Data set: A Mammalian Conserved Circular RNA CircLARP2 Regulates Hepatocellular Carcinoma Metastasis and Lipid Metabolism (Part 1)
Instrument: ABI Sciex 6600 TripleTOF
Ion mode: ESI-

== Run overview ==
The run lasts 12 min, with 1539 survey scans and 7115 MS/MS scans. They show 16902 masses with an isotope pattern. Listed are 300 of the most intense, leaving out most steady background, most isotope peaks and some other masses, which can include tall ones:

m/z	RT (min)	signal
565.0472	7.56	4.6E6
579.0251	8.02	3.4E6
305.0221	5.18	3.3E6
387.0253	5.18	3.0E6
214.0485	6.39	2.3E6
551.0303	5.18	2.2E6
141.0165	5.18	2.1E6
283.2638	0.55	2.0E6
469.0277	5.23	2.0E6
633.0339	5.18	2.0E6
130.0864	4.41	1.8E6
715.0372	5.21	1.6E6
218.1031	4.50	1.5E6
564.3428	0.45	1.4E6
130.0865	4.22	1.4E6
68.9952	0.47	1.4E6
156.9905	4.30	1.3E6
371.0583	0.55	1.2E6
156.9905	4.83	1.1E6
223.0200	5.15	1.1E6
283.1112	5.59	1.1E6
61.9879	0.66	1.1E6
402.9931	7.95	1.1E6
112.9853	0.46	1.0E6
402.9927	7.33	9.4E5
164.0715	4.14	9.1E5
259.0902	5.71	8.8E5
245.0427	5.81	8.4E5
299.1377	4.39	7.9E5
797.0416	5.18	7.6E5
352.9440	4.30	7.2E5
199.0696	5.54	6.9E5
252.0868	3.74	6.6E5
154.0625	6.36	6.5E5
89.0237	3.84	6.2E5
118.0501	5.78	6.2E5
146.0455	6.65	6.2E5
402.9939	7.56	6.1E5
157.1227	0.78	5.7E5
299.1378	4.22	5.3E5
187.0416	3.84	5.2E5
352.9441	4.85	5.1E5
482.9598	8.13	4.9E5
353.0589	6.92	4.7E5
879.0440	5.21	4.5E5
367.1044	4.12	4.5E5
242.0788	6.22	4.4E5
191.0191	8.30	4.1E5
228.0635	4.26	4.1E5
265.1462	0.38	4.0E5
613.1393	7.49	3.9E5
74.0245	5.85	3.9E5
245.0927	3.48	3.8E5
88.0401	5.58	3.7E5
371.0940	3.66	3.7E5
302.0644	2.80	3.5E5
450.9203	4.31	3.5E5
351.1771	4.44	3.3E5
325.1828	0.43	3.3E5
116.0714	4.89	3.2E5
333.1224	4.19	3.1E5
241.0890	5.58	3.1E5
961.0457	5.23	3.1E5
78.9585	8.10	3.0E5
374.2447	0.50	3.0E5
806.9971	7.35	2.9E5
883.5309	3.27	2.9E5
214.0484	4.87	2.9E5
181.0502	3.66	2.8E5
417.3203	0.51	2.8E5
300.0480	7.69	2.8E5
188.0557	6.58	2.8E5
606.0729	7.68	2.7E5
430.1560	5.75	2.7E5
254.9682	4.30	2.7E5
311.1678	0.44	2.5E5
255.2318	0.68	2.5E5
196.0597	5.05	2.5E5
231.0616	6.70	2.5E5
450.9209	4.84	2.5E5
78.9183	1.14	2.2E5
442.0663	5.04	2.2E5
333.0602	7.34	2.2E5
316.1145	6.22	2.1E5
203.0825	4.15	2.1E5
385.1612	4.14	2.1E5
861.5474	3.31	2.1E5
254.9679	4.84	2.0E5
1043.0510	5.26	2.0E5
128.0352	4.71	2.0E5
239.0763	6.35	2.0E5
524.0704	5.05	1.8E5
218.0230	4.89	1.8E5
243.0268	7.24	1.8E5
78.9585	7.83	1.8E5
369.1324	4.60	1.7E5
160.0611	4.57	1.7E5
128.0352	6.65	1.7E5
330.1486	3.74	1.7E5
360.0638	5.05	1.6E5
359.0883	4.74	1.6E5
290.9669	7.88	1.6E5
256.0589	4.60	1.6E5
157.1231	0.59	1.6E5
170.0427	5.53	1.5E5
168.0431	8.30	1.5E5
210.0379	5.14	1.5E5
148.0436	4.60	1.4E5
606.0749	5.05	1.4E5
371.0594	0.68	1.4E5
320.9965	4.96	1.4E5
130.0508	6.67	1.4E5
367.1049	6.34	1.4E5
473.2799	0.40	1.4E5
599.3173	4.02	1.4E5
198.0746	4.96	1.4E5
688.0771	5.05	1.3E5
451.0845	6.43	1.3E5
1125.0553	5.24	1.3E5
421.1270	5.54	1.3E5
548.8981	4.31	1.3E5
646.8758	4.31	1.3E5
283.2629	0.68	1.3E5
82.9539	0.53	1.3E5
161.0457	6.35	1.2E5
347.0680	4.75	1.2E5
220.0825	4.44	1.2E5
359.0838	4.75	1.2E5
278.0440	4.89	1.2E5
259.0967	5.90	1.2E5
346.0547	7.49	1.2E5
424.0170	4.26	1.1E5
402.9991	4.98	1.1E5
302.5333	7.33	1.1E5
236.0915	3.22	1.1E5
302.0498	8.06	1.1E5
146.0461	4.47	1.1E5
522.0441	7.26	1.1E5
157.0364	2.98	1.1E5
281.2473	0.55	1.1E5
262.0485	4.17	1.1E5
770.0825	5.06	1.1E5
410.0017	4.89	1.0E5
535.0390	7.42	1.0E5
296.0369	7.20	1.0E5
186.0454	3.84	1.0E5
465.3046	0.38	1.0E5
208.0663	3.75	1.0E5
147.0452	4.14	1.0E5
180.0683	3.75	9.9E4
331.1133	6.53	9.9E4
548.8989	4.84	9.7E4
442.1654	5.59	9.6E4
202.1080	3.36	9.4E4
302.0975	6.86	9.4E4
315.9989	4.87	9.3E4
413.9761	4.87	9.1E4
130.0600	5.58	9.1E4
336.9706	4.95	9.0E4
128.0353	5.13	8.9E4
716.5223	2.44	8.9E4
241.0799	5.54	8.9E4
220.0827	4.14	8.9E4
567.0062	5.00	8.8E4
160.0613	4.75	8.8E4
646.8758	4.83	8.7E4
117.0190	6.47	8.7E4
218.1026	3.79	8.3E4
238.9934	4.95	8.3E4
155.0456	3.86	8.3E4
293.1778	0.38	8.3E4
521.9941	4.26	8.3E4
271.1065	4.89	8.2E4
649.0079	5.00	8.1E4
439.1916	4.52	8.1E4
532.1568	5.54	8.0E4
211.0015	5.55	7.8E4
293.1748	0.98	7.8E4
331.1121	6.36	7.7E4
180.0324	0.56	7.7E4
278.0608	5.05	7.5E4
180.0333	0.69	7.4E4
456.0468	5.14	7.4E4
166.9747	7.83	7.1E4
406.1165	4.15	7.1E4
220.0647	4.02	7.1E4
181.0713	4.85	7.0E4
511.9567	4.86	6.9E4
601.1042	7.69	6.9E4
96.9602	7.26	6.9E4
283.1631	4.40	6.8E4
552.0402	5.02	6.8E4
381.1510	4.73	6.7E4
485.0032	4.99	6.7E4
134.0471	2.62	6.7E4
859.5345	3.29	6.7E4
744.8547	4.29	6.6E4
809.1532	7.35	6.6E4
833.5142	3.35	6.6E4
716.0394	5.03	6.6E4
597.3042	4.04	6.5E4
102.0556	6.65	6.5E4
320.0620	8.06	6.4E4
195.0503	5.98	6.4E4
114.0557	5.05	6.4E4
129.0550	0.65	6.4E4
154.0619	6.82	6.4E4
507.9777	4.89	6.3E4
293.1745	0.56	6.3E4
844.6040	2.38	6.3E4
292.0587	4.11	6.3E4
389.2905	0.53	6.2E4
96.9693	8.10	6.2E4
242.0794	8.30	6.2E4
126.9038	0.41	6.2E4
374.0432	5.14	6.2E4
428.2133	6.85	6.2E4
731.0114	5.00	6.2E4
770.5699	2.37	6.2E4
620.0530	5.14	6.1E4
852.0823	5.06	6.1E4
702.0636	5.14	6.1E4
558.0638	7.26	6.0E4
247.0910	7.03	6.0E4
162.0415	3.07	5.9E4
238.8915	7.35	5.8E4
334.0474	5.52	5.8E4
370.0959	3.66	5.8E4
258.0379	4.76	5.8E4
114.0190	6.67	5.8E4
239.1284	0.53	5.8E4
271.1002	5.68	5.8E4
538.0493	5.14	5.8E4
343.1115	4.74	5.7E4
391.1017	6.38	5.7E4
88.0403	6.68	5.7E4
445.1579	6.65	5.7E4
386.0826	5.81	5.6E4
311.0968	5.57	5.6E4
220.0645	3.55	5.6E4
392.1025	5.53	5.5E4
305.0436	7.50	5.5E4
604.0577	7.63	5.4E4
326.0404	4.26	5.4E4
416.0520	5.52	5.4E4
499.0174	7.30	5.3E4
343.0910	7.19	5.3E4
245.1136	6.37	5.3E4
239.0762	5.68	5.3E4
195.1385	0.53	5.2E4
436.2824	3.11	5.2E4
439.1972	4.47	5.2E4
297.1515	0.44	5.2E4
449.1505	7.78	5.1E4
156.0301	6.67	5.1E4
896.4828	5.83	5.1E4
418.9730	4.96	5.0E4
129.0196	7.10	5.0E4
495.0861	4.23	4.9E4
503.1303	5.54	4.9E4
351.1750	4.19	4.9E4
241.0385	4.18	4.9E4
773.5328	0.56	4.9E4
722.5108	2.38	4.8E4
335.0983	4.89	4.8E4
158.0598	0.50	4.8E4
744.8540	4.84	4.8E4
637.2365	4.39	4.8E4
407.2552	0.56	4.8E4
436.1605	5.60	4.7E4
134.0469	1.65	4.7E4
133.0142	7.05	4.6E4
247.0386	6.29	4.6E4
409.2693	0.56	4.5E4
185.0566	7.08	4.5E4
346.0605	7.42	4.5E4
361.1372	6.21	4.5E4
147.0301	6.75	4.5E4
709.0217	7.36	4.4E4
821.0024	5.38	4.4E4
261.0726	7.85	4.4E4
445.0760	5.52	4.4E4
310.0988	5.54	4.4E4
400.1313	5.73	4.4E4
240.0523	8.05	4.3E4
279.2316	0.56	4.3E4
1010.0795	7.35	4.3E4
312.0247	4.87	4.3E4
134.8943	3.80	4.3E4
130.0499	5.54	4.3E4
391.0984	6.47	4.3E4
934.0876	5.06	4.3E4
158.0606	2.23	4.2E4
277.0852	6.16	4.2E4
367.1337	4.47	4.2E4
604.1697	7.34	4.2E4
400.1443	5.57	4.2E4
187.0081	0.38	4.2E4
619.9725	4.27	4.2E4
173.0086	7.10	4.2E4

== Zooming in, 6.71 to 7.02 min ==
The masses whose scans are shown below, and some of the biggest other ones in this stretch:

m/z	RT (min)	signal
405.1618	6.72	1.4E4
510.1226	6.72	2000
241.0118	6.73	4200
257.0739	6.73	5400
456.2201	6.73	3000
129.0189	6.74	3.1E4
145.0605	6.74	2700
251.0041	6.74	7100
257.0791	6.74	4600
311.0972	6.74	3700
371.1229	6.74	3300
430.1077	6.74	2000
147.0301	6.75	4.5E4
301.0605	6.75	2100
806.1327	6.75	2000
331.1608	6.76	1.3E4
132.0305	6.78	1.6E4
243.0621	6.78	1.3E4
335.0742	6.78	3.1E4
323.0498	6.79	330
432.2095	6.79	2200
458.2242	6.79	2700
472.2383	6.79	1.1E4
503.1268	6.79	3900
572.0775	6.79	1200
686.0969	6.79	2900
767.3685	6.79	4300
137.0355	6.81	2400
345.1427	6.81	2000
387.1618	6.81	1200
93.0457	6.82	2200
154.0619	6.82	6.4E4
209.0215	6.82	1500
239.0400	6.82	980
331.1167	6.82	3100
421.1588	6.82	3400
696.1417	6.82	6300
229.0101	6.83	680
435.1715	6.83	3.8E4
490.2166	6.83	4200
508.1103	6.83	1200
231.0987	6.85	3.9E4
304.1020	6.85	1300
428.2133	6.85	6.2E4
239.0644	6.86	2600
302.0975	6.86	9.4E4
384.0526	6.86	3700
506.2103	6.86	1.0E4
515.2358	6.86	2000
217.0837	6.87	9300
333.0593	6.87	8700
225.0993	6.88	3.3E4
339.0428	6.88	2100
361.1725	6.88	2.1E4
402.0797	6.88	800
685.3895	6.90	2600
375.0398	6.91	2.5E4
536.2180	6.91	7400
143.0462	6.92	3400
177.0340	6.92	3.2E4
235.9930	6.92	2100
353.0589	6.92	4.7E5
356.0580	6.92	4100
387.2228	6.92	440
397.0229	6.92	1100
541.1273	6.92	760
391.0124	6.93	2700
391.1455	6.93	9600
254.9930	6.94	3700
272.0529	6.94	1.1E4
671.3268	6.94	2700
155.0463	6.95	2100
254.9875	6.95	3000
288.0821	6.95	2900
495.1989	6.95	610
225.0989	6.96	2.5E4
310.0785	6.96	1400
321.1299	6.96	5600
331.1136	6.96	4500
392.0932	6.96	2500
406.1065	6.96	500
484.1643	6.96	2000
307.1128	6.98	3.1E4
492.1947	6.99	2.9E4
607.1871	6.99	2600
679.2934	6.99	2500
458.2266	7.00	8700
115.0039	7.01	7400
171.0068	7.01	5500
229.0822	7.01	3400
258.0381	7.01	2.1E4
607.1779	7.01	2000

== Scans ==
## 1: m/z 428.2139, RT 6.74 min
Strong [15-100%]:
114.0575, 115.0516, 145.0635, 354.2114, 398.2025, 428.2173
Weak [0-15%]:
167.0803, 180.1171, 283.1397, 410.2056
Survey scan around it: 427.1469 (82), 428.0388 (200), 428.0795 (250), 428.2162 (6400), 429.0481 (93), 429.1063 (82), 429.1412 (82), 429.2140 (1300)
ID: Likely formula C18H31N5O7 ([M-H]-, ion C18H30N5O7-).
Annotated peaks:
- 115.0516: C4H7N2O2-
- 283.1397: C12H19N4O4-
- 398.2025: C17H28N5O6- (loss of CH2O)
- 410.2056: C18H28N5O6- (loss of H2O)
- 428.2173: precursor

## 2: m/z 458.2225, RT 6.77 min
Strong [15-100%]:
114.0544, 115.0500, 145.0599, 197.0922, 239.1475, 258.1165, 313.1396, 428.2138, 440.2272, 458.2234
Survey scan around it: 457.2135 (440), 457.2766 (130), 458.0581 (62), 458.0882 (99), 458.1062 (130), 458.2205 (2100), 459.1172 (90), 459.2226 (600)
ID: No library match. No confident formula. Precursor loses CH2O to 428.2138. By mass alone: 115.0500 C4H7N2O2-.

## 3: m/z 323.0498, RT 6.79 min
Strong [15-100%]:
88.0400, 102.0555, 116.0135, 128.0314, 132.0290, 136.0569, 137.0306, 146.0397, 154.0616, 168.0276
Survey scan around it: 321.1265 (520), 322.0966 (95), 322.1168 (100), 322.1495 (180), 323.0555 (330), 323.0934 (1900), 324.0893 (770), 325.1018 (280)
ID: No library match. No confident formula. By mass alone: 102.0555 C4H8NO2-, 88.0400 C3H6NO2-.

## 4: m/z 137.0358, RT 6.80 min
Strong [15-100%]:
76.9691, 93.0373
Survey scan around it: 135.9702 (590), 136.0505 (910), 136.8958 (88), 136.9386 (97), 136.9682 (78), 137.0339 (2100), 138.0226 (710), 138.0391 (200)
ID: Composition C6H5N2O2-; not identified further. A better scan would help confirm this. Some main peaks are unassigned, so the spectrum may be mixed.

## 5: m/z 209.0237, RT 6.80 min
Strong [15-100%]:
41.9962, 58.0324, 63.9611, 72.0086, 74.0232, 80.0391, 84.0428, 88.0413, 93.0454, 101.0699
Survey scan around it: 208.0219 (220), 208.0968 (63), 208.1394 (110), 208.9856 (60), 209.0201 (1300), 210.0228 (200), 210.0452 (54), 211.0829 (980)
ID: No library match. No confident formula. By mass alone: 88.0413 C3H6NO2-, 72.0086 C2H2NO2-.

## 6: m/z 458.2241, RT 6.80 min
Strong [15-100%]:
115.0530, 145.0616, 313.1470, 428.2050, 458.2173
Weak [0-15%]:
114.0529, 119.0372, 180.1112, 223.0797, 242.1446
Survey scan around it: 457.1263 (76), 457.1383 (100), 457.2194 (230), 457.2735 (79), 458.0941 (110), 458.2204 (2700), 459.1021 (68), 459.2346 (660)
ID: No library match. No confident formula.

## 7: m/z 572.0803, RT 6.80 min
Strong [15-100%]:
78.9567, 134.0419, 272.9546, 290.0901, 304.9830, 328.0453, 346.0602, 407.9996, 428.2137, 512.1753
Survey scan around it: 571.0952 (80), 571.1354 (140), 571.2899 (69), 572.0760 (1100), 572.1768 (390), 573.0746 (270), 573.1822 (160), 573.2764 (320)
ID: [M-H]- of C16H25N5O14P2; a weak lead is CC1OC(OP(=O)(O)OP(=O)(O)OCC2OC(n3cnc4c(N)ncnc43)C(O)C2O)C(O)C(O)C1O or something close to it. Class: Purine nucleotides.

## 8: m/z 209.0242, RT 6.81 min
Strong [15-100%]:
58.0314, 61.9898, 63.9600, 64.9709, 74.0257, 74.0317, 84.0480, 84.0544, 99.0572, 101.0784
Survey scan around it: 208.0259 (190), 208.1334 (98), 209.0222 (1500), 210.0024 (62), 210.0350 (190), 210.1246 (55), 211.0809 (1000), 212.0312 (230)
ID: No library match. No confident formula. By mass alone: 99.0572 C4H7N2O-, 74.0257 C2H4NO2-.

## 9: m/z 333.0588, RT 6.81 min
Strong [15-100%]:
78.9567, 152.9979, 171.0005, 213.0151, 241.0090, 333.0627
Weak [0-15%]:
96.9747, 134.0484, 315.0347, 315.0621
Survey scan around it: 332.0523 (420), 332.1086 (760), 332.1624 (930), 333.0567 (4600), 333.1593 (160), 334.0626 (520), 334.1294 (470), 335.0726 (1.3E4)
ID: Likely formula C9H19O11P ([M-H]-, ion C9H18O11P-). Some main peaks are unassigned, so the spectrum may be mixed.

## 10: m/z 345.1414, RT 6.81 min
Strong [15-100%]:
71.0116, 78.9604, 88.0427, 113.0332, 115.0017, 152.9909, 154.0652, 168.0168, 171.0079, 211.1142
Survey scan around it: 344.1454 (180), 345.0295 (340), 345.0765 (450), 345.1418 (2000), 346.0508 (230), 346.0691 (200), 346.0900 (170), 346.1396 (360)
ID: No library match. No confident formula.

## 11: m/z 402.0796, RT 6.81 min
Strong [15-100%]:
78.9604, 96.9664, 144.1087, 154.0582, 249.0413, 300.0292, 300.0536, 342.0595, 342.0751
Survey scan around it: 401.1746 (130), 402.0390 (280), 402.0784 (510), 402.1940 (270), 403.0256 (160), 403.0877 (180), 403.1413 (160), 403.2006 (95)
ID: Tentative composition C12H21NO12P-. The spectrum may be mixed.

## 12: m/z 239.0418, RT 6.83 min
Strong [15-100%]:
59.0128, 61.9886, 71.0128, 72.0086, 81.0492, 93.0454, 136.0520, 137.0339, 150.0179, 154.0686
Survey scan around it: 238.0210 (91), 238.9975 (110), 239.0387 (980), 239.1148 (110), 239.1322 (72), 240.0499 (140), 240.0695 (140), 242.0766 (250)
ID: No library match. No confident formula. By mass alone: 72.0086 C2H2NO2-, 71.0128 C3H3O2-, 59.0128 C2H3O2-.

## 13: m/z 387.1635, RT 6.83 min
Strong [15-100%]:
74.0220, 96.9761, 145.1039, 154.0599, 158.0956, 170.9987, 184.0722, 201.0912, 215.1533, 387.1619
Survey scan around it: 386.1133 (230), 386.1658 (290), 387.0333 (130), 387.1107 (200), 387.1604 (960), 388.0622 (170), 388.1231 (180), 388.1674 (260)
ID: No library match. No confident formula.

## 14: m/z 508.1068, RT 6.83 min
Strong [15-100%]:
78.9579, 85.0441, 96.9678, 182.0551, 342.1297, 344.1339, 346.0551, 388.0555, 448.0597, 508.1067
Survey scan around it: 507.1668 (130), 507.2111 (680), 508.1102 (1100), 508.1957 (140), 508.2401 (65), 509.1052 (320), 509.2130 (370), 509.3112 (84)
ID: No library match. No confident formula. Precursor loses C6H10O5 to 346.0551.

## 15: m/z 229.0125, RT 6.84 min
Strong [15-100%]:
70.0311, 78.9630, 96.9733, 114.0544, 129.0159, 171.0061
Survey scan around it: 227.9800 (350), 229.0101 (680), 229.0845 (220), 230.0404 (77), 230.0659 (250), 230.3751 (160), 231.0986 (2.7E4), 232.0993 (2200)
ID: Tentative composition C5H10O8P-. A better scan would help confirm this. Some main peaks are unassigned, so the spectrum may be mixed.

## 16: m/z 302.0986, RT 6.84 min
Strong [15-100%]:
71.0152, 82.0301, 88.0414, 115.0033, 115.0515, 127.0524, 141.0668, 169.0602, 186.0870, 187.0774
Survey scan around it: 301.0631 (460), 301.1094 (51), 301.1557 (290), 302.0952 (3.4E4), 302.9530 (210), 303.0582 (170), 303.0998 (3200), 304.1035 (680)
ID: Likely formula C11H17N3O7 ([M-H]-, ion C11H16N3O7-). Class: Carboxylic acids and derivatives.
Annotated peaks:
- 71.0152: C3H3O2-
- 82.0301: C4H4NO-
- 88.0414: C3H6NO2-
- 115.0033: C4H3O4-
- 115.0515: C4H7N2O2-
- 127.0524: C5H7N2O2-
- 141.0668: C6H9N2O2-
- 186.0870: C7H12N3O3-
Candidates for C11H17N3O7 [M-H]-, with the chance of each:
- 0.21 CC(=O)NC(CCC(N)=O)C(=O)NC(CC(=O)O)C(=O)O (in silico)
- 0.79 something else

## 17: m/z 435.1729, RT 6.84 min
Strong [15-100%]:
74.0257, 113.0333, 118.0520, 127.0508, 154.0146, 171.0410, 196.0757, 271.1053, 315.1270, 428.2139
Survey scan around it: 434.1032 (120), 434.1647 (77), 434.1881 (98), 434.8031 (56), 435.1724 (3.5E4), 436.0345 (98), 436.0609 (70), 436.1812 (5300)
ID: Likely formula C16H28N4O10 ([M-H]-, ion C16H27N4O10-).
Annotated peaks:
- 74.0257: C2H4NO2-
- 118.0520: C4H8NO3-
- 127.0508: C5H7N2O2-
- 154.0146: C6H4NO4-
- 171.0410: C6H7N2O4-
- 315.1270: C11H23O10-
Candidates for C16H28N4O10 [M-H]-, with the chance of each:
- 0.11 CC(=O)NC1C(NC(=O)CC(N)C(=O)NC(C(=O)O)C(C)O)OC(CO)C(O)C1O (in silico)
- 0.89 something else

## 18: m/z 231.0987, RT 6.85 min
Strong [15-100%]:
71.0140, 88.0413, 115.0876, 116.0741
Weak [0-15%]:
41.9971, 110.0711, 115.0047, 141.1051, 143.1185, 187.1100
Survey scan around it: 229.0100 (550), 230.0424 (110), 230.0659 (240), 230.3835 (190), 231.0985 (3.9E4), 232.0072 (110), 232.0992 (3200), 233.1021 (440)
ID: Likely formula C9H16N2O5 ([M-H]-, ion C9H15N2O5-). Class: Carboxylic acids and derivatives.
Annotated peaks:
- 71.0140: C3H3O2-
- 88.0413: C3H6NO2-
- 115.0047: C4H3O4-
- 115.0876: C5H11N2O-
- 143.1185: C7H15N2O- (loss of C2O4)
- 187.1100: C8H15N2O3- (loss of CO2)
Candidates for C9H16N2O5 [M-H]-, with the chance of each:
- 0.35 H-val-asp-oh, CC(C)C(N)C(=O)NC(CC(=O)O)C(=O)O
- 0.65 something else

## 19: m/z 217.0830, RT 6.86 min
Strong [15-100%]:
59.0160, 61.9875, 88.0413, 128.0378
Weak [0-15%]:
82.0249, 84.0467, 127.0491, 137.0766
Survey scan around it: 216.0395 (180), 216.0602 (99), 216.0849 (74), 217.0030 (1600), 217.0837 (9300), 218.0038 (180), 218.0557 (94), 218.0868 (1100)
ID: Composition C8H13N2O5-; not identified further.
Annotated peaks:
- 88.0413: C3H6NO2-

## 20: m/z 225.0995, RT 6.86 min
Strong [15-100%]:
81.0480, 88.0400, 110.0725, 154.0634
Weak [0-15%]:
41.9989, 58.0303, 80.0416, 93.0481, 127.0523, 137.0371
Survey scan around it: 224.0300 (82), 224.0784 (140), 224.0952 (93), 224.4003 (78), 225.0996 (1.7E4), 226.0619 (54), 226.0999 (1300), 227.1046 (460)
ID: Composition C9H13N4O3-; not identified further.
Annotated peaks:
- 58.0303: C2H4NO-
- 88.0400: C3H6NO2-
- 110.0725: C5H8N3-
- 127.0523: C5H7N2O2- (loss of C4H6N2O)

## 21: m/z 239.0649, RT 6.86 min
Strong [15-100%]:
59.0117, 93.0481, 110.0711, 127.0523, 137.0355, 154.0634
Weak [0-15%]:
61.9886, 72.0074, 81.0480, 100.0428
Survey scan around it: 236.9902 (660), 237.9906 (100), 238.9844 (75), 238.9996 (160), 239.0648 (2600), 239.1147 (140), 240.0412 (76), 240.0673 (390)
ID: Appears at about the same time as scan 19, and the two masses fit one molecule, C7H12N2O3, as [M+HCOO]- there and [M-H+HCOONa]- here. So this ion is probably C8H12N2NaO5-.
Annotated peaks:
- 137.0355: C6H5N2O2-

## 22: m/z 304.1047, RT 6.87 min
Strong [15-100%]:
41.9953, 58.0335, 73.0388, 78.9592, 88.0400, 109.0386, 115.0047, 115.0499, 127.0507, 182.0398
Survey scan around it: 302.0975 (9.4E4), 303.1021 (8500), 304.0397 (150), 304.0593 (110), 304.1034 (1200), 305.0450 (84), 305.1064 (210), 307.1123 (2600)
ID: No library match. No confident formula. By mass alone: 115.0047 C4H3O4-, 88.0400 C3H6NO2-.

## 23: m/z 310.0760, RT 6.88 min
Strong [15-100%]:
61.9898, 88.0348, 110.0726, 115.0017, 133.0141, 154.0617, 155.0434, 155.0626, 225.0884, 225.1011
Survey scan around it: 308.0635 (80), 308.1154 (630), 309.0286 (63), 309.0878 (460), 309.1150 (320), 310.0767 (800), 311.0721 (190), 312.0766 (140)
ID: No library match. No confident formula.

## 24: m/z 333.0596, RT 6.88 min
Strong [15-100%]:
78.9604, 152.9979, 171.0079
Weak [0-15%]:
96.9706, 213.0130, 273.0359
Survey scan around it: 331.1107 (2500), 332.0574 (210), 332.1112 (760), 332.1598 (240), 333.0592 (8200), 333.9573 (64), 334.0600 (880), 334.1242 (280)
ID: Likely formula C9H19O11P ([M-H]-, ion C9H18O11P-).
Annotated peaks:
- 78.9604: O3P-
- 96.9706: H2O4P-
- 171.0079: C3H8O6P-
- 273.0359: C7H14O9P- (loss of C2H4O2)
Candidates for C9H19O11P [M-H]-, with the chance of each:
- 0.10 Glycerylphosphoinositol, O=P(O)(OCC(O)CO)OC1C(O)C(O)C(O)C(O)C1O
- 0.03 O=P(O)(OCC(O)CO)OC1OC(CO)C(O)C(O)C1O
- 0.87 something else

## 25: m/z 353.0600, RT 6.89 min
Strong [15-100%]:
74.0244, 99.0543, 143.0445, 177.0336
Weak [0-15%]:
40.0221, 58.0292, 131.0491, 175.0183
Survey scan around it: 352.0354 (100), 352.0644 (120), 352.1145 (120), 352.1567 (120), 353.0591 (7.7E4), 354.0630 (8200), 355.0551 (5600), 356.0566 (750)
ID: [M-H]- of C10H18N4O6S2; a weak lead is Cys-Gly disulfide, NC(CSSCC(N)C(=O)NCC(=O)O)C(=O)NCC(=O)O or something close to it.
Annotated peaks:
- 58.0292: C2H4NO-
- 74.0244: C2H4NO2-
- 175.0183: C5H7N2O3S-
- 177.0336: C5H9N2O3S-

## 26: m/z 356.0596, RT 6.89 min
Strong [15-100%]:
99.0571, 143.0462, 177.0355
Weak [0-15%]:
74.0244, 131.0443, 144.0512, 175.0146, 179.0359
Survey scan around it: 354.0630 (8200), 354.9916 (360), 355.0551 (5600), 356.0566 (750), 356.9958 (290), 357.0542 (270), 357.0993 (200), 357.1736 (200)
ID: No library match. No confident formula. By mass alone: 99.0571 C4H7N2O-, 74.0244 C2H4NO2-. The spectrum may be mixed.

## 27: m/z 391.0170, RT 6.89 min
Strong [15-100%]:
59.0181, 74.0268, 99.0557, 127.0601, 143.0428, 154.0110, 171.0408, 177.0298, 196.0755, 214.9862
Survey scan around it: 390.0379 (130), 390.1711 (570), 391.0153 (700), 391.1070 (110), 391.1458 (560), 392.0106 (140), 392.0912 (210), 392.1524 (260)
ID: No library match. No confident formula. Precursor loses C6H8O6 to 214.9862. The spectrum may be mixed.

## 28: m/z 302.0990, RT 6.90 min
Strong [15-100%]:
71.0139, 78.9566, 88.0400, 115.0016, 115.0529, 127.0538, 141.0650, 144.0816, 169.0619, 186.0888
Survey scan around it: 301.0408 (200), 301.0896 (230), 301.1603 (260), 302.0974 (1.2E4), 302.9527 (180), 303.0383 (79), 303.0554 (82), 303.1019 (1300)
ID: Likely formula C11H17N3O7 ([M-H]-, ion C11H16N3O7-).

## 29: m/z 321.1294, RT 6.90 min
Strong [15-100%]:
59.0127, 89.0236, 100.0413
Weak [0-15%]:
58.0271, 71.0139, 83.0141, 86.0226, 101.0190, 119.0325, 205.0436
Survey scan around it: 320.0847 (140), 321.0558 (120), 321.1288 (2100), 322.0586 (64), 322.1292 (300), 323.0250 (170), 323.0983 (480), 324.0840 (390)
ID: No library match. Formula candidates: C16H21N2O3S- 0.09. By mass alone: 100.0413 C4H6NO2-, 89.0236 C3H5O3-, 83.0141 C4H3O2-, 71.0139 C3H3O2-, 59.0127 C2H3O2-.

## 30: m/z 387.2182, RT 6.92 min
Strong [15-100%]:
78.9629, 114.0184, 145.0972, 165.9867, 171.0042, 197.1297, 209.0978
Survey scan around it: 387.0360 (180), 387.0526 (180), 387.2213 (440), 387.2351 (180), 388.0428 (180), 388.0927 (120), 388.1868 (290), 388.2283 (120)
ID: Tentative composition C23H31O5-. Some main peaks are unassigned, so the spectrum may be mixed. The spectrum may be mixed.

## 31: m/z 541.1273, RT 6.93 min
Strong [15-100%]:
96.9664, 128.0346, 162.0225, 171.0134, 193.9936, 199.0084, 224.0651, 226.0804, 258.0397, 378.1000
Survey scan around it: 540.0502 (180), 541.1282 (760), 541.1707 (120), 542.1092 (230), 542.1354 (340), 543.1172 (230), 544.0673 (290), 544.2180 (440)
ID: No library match. Formula candidates: C18H29N4O11S2- 0.10.

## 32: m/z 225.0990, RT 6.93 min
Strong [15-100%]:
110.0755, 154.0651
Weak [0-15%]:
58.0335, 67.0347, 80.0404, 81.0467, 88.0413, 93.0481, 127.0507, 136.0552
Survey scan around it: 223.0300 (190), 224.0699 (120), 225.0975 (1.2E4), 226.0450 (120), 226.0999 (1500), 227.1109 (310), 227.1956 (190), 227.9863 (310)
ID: Composition C9H13N4O3-; not identified further. Some main peaks are unassigned, so the spectrum may be mixed.

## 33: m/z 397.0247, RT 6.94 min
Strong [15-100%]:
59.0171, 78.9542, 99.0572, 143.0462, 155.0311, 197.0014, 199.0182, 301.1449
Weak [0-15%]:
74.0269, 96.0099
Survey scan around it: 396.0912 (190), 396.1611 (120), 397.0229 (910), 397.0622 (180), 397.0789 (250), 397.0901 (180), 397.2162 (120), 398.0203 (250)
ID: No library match. No confident formula. By mass alone: 99.0572 C4H7N2O-, 96.0099 C4H2NO2-.

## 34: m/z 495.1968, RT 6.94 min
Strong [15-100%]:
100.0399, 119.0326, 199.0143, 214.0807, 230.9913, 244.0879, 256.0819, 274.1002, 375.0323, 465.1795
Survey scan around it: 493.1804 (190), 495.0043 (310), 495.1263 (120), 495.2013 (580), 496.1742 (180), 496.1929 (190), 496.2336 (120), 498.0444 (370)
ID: Tentative composition C18H31N4O12-. Another ion of the same compound would help confirm this.
Annotated peaks:
- 100.0399: C4H6NO2-
- 244.0879: C16H10N3-
- 256.0819: C11H14NO6-

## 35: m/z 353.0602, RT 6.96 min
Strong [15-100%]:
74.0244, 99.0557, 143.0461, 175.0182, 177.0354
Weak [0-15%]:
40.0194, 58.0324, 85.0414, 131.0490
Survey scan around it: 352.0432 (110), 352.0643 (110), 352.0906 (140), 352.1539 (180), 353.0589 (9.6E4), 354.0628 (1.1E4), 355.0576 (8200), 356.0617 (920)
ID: [M-H]- of C10H18N4O6S2; a weak lead is Cys-Gly disulfide, NC(CSSCC(N)C(=O)NCC(=O)O)C(=O)NCC(=O)O or something close to it. Class: Carboxylic acids and derivatives.
Annotated peaks:
- 74.0244: C2H4NO2-
- 99.0557: C4H7N2O-
- 143.0461: C5H7N2O3-
- 175.0182: C5H7N2O3S-
- 177.0354: C5H9N2O3S-

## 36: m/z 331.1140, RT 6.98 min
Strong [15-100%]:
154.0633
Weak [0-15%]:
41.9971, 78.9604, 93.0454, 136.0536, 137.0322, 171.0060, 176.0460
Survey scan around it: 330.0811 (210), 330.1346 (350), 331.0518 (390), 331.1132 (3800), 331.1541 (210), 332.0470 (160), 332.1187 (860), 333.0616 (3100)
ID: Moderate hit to histidine, NC(Cc1cnc[nH]1)C(=O)O; C6H9N3O2 as [2M+Na-2H]-. The formula is firmer than the structure.
Annotated peaks:
- 93.0454: C5H5N2-
- 176.0460: C8H6N3O2-

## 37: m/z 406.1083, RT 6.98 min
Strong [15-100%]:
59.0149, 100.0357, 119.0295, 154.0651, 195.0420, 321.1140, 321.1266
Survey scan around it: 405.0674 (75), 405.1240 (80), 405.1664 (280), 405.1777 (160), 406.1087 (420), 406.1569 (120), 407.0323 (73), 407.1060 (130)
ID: Formula C16H20F3N3O4S ([M-H]-), rings plus double bonds: 7. No structure assigned.
Annotated peaks:
- 59.0149: C2H3O2-
- 321.1266: C16H18FN2O4- (loss of HF2NS)

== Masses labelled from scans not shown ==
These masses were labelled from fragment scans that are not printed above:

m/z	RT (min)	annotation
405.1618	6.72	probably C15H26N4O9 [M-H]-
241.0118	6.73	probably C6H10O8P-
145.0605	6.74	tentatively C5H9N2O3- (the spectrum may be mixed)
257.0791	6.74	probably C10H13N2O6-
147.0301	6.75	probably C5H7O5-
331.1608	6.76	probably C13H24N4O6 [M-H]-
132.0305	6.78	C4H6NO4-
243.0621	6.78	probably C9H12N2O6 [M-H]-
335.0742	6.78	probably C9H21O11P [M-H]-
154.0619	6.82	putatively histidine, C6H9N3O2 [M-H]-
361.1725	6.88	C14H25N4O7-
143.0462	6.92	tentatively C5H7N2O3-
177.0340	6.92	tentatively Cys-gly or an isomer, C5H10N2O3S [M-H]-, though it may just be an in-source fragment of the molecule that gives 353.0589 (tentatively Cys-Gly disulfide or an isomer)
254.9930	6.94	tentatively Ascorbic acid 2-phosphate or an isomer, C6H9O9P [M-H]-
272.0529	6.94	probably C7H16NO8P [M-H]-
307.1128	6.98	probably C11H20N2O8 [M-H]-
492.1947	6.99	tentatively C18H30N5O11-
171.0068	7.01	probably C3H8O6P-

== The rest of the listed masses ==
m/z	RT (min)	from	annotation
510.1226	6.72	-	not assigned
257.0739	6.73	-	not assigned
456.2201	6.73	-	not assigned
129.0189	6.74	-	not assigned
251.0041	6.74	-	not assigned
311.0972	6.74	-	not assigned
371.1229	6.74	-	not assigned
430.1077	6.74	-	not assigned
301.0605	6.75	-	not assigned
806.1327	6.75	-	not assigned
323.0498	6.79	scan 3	not assigned
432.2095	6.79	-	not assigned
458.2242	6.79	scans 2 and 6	not assigned
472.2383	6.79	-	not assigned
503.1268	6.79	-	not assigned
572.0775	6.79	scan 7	tentatively CC1OC(OP(=O)(O)OP(=O)(O)OCC2OC(n3cnc4c(N)ncnc43)C(O)C2O)C(O)C(O)C1O or an isomer, C16H25N5O14P2 [M-H]-
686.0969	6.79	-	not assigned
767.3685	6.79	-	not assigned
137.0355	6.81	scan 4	probably C6H5N2O2- (the spectrum may be mixed)
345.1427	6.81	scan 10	not assigned
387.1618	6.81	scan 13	not assigned
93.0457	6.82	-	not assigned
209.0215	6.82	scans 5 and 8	not assigned
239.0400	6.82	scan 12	not assigned
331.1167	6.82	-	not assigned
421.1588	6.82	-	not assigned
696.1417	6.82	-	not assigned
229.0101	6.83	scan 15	tentatively C5H10O8P- (the spectrum may be mixed)
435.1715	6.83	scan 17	probably C16H28N4O10 [M-H]-
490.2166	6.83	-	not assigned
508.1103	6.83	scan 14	not assigned
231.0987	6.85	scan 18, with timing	probably [M+CH3COO]- of the molecule that gives 217.0837 (C7H12N2O3)
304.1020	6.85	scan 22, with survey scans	probably an isotope peak of 302.0975
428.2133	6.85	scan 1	probably C18H31N5O7 [M-H]-
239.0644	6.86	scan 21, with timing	probably [M-H+HCOONa]- of the molecule that gives 217.0837 (C7H12N2O3)
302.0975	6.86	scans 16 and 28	probably C11H17N3O7 [M-H]-
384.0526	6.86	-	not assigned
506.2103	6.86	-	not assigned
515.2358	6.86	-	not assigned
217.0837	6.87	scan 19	C8H13N2O5-, which with 231.0987 and 239.0644 fits [M+HCOO]- of C7H12N2O3
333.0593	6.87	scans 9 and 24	probably C9H19O11P [M-H]- (the spectrum may be mixed)
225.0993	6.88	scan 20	C9H13N4O3-
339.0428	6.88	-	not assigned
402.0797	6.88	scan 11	tentatively C12H21NO12P- (the spectrum may be mixed)
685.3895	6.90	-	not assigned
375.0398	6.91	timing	probably [M+Na-2H]- of the molecule that gives 353.0589 (tentatively Cys-Gly disulfide or an isomer)
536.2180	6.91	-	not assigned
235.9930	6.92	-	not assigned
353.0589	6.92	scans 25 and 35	tentatively Cys-Gly disulfide or an isomer, C10H18N4O6S2 [M-H]-
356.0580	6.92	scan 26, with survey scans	probably an isotope peak of 353.0589
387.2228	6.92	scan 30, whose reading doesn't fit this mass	not assigned
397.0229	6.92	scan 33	not assigned
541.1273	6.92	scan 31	not assigned
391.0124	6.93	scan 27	not assigned
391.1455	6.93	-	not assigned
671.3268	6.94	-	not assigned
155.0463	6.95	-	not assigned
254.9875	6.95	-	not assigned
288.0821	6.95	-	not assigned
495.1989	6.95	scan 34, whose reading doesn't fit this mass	not assigned
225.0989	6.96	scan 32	probably C9H13N4O3- (the spectrum may be mixed)
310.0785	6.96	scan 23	not assigned
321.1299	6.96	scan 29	not assigned
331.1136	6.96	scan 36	tentatively histidine or an isomer, C6H9N3O2 [2M+Na-2H]-
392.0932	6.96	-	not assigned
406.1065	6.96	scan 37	probably C16H20F3N3O4S [M-H]-
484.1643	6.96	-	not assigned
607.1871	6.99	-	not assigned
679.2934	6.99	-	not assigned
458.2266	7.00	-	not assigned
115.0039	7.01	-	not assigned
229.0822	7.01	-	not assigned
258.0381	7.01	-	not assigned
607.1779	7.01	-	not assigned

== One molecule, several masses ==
- At 6.87 min, 3 masses probably come from one molecule, C7H12N2O3: 217.0837 [M+HCOO]-, 231.0987 [M+CH3COO]- and 239.0644 [M-H+HCOONa]-.
- At 6.92 min, 2 masses probably come from one molecule, tentatively Cys-Gly disulfide or an isomer (C10H18N4O6S2): 353.0589 [M-H]- and 375.0398 [M+Na-2H]-.